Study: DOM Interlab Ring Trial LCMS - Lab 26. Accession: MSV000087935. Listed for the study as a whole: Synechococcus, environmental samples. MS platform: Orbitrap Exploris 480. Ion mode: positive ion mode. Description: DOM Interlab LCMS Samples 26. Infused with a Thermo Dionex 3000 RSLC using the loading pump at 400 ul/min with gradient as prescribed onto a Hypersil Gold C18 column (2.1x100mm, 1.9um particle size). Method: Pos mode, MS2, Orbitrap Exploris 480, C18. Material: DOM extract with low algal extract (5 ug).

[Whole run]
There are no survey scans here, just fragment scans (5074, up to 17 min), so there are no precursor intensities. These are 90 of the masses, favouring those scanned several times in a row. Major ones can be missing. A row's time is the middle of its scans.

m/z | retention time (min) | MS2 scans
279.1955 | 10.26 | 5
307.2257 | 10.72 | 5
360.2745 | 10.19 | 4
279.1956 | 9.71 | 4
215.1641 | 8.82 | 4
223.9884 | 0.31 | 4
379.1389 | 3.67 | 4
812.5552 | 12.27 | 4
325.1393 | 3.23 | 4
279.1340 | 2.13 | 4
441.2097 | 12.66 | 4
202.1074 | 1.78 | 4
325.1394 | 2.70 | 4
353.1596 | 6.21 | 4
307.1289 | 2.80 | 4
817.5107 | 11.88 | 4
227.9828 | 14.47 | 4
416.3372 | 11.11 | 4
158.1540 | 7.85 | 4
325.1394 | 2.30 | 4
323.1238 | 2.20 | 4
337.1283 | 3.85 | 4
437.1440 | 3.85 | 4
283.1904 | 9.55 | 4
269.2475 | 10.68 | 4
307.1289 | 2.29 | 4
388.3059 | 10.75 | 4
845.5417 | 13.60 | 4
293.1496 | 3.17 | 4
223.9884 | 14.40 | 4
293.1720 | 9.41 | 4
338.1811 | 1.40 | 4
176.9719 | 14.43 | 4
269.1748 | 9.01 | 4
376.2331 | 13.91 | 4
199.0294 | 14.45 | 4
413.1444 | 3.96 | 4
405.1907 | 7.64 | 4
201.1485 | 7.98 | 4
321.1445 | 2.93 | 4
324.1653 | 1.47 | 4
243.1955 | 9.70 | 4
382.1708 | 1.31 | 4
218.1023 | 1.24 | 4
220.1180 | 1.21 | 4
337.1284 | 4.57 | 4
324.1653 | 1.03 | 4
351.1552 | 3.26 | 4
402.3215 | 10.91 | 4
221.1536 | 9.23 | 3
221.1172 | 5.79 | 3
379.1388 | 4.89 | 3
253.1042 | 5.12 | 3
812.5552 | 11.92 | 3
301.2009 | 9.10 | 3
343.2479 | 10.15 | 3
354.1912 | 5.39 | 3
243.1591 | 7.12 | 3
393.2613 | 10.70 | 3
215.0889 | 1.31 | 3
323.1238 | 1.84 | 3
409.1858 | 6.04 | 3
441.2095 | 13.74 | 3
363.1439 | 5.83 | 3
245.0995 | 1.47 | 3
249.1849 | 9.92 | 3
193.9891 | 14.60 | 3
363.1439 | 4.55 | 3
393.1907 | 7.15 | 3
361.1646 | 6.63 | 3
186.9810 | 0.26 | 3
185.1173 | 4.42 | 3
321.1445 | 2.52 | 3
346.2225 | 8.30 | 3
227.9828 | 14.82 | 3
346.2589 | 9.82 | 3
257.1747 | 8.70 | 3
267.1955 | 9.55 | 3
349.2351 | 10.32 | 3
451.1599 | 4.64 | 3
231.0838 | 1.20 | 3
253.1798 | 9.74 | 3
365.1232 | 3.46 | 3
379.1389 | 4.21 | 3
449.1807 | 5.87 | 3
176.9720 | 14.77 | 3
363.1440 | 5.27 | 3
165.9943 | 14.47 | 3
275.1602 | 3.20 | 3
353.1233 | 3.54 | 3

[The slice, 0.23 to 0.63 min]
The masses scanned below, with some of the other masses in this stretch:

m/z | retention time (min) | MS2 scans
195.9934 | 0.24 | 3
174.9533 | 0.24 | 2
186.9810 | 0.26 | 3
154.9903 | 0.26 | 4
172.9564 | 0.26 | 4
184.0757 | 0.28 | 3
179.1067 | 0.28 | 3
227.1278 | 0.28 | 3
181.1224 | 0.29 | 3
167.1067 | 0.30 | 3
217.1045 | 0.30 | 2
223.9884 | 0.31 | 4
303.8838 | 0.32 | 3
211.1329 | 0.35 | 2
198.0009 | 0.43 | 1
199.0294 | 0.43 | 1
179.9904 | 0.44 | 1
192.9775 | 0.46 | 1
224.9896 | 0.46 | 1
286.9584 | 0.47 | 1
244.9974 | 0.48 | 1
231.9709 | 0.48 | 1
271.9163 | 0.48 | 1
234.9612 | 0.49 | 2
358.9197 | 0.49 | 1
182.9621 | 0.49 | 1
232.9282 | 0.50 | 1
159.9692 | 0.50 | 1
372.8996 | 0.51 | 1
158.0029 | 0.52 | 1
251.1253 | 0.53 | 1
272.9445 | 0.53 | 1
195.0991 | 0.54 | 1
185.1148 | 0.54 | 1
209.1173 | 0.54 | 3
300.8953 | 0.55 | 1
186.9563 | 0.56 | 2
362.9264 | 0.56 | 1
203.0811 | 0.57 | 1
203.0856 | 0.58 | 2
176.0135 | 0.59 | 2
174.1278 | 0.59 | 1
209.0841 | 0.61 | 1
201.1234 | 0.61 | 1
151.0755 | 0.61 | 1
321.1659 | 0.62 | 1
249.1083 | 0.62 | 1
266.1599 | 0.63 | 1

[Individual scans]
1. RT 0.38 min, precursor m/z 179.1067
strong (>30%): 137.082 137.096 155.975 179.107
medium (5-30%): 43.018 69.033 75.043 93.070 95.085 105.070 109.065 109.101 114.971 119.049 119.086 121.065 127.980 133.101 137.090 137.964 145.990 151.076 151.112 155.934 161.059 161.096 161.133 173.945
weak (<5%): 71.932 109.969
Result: The ion is C11H15O2+. Estimated probability 0.99.
Assigned peaks: 179.107 C11H15O2+ precursor; 161.096 C11H13O+ loss of H2O; 151.112 C10H15O+ loss of CO; 151.076 C9H11O2+ loss of C2H4; 137.096 C9H13O+ loss of C2H2O; 133.101 C10H13+ loss of CH2O2; 121.065 C8H9O+ loss of C3H6O; 119.086 C9H11+ loss of C2H4O2; 119.049 C8H7O+ loss of C3H8O; 109.101 C8H13+ loss of C3H2O2; 109.065 C7H9O+ loss of C4H6O; 105.070 C8H9+ loss of C3H6O2; 95.085 C7H11+ loss of C4H4O2; 93.070 C7H9+ loss of C4H6O2; 69.033 C4H5O+ loss of C7H10O; 43.018 C2H3O+ loss of C9H12O

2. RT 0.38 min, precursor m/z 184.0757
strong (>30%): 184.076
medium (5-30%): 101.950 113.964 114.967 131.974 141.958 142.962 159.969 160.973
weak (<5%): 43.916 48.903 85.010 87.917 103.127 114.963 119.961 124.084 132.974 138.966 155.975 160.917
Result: Reads as inorganic or metal-containing ion. Estimated probability 0.80.

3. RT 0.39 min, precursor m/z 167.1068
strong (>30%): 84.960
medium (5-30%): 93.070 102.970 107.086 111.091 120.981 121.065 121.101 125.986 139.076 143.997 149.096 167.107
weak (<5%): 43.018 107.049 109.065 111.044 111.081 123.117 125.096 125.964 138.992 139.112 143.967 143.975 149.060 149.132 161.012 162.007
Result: Tentative composition C10H15O2+. Some main peaks are unassigned, so the spectrum may be mixed.

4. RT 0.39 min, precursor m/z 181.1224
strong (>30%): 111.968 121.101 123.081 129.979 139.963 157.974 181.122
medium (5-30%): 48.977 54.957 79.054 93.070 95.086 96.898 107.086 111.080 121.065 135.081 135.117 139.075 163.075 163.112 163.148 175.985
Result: Ion C11H17O2+, likely [M+H]+ of C11H16O2; structure open.

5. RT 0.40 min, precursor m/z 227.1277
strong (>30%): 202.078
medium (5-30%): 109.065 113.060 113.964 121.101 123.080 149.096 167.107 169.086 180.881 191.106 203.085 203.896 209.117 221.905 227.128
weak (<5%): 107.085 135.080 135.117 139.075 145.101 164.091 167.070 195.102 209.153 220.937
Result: Ion C12H19O4+, likely [M+H]+ of C12H18O4; structure open. Some main peaks are unassigned, so the spectrum may be mixed.

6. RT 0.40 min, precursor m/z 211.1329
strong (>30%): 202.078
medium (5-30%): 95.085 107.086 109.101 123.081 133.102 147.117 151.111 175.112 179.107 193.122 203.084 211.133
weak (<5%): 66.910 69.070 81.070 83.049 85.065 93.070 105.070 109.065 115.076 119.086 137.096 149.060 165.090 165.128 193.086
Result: Ion C12H19O3+, likely [M+H]+ of C12H18O3; structure open. Some main peaks are unassigned, so the spectrum may be mixed.

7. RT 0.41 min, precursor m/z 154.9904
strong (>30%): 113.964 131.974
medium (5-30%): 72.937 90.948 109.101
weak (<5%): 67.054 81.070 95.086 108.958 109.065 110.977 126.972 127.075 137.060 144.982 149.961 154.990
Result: Reads as inorganic or metal-containing ion. Estimated probability 0.80.

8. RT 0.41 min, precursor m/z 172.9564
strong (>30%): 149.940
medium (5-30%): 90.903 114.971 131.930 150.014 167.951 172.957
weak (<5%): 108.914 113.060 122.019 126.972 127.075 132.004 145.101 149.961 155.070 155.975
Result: Reads as inorganic or metal-containing ion. Estimated probability 0.80.

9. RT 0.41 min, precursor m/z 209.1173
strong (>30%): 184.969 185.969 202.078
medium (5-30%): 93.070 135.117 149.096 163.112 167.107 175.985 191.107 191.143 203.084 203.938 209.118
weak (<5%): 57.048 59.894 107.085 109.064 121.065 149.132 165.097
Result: The ion is C12H17O3+. Some main peaks are unassigned, so the spectrum may be mixed.

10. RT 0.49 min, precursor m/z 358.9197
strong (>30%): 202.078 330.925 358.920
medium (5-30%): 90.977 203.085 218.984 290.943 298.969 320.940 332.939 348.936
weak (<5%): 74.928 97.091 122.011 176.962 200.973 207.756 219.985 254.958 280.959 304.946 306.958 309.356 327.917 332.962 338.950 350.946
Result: Reads as inorganic or metal-containing ion. Estimated probability 0.65.

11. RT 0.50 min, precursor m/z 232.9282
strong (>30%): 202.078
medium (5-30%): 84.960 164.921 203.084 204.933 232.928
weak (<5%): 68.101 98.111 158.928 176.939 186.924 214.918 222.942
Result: Reads as inorganic or metal-containing ion. This scan alone may not settle the call. Estimated probability 0.78.

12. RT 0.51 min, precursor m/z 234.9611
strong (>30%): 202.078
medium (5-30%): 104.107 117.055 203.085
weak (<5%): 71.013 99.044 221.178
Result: Reads as inorganic or metal-containing ion. This scan alone may not settle the call. Estimated probability 0.78.

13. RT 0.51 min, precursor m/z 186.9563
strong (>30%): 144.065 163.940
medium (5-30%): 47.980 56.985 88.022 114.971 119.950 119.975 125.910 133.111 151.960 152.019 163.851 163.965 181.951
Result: Reads as inorganic or metal-containing ion. Estimated probability 0.65.

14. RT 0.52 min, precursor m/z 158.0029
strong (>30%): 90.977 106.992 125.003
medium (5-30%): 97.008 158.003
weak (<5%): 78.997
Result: Reads as inorganic or metal-containing ion. This scan alone may not settle the call. Estimated probability 0.78.

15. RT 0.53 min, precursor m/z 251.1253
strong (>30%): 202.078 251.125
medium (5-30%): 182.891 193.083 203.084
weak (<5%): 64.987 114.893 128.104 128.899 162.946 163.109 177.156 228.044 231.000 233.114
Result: Tentative composition C12H20NaO4+. This spectrum alone may not be enough to confirm it.

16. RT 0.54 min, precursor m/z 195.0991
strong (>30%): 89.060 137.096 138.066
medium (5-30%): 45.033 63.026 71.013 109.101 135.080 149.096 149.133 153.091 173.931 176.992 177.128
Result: Small ions: 138.066 C6H8N3O+, 109.101 C8H13+, 89.060 C4H9O2+, 71.013 C3H3O2+, 45.033 C2H5O+. Often a marker: 89.060 (polyethylene glycol unit); isomers are possible. No confident formula. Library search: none.

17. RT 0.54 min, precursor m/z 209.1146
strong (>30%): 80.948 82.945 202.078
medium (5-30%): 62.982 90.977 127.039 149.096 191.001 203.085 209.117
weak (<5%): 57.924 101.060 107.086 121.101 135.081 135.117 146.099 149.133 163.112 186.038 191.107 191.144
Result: Tentative composition C10H18NaO3+. This spectrum alone may not be enough to confirm it. Some main peaks are unassigned, so the spectrum may be mixed.

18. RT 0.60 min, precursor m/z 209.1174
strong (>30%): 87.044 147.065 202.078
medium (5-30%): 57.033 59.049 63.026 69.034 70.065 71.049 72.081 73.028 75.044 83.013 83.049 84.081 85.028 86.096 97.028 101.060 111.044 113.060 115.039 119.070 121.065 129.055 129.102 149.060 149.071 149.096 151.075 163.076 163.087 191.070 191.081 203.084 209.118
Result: Small ions: 151.075 C9H11O2+, 149.096 C10H13O+, 129.102 C6H13N2O+, 129.055 C6H9O3+, 121.065 C8H9O+, 115.039 C5H7O3+, 113.060 C6H9O2+, 111.044 C6H7O2+, 101.060 C5H9O2+, 97.028 C5H5O2+, 87.044 C4H7O2+, 86.096 C5H12N+, 85.028 C4H5O2+, 84.081 C5H10N+, 83.049 C5H7O+, 83.013 C4H3O2+, 75.044 C3H7O2+, 73.028 C3H5O2+, 72.081 C4H10N+, 71.049 C4H7O+, 70.065 C4H8N+, 69.034 C4H5O+, 59.049 C3H7O+, 57.033 C3H5O+. Often a marker: 86.096 (leucine or isoleucine immonium), 84.081 (lysine or pipecolate immonium); isomers are possible. No confident formula. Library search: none.

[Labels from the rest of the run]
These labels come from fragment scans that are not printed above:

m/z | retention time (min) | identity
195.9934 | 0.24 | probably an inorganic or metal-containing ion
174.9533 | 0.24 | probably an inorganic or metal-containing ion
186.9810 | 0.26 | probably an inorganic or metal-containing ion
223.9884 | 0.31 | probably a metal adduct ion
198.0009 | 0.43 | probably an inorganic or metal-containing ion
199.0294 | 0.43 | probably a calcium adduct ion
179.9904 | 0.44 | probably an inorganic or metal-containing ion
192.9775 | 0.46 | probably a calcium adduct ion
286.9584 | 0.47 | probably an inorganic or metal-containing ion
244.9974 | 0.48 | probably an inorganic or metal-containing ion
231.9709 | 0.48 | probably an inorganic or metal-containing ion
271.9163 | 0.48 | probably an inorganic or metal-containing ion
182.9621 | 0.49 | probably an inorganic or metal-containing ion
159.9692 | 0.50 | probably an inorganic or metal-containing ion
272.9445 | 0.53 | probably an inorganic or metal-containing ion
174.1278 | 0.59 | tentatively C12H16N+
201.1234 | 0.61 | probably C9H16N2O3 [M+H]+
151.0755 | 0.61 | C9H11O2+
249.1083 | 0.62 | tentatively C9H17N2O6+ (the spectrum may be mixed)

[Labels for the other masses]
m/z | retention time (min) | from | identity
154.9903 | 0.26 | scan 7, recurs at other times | probably an inorganic or metal-containing ion (perhaps background, or a peak's tail)
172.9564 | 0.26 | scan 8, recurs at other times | probably an inorganic or metal-containing ion (perhaps background, or a peak's tail)
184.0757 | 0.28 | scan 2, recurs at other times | probably an inorganic or metal-containing ion (perhaps background, or a peak's tail)
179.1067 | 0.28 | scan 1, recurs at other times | C11H15O2+ (perhaps background, or a peak's tail)
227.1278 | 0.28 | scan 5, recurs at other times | probably C12H18O4 [M+H]+ (the spectrum may be mixed) (perhaps background, or a peak's tail)
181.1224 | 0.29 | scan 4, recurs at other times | probably C11H16O2 [M+H]+ (perhaps background, or a peak's tail)
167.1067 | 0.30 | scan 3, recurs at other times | tentatively C10H15O2+ (the spectrum may be mixed) (perhaps background, or a peak's tail)
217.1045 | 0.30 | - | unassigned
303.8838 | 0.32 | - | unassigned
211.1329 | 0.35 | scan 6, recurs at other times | probably C12H18O3 [M+H]+ (the spectrum may be mixed) (perhaps background, or a peak's tail)
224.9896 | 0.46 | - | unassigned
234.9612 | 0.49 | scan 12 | probably an inorganic or metal-containing ion
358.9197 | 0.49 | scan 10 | probably an inorganic or metal-containing ion
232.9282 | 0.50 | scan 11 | probably an inorganic or metal-containing ion
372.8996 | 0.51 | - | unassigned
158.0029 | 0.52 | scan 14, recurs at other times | probably an inorganic or metal-containing ion (perhaps background, or a peak's tail)
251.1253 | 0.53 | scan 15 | tentatively C12H20NaO4+
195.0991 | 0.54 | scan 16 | unassigned
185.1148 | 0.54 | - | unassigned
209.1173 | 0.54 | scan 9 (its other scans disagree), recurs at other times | probably C12H17O3+ (the spectrum may be mixed) (perhaps background, or a peak's tail)
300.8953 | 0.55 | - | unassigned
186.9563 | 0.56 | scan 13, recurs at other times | probably an inorganic or metal-containing ion (perhaps background, or a peak's tail)
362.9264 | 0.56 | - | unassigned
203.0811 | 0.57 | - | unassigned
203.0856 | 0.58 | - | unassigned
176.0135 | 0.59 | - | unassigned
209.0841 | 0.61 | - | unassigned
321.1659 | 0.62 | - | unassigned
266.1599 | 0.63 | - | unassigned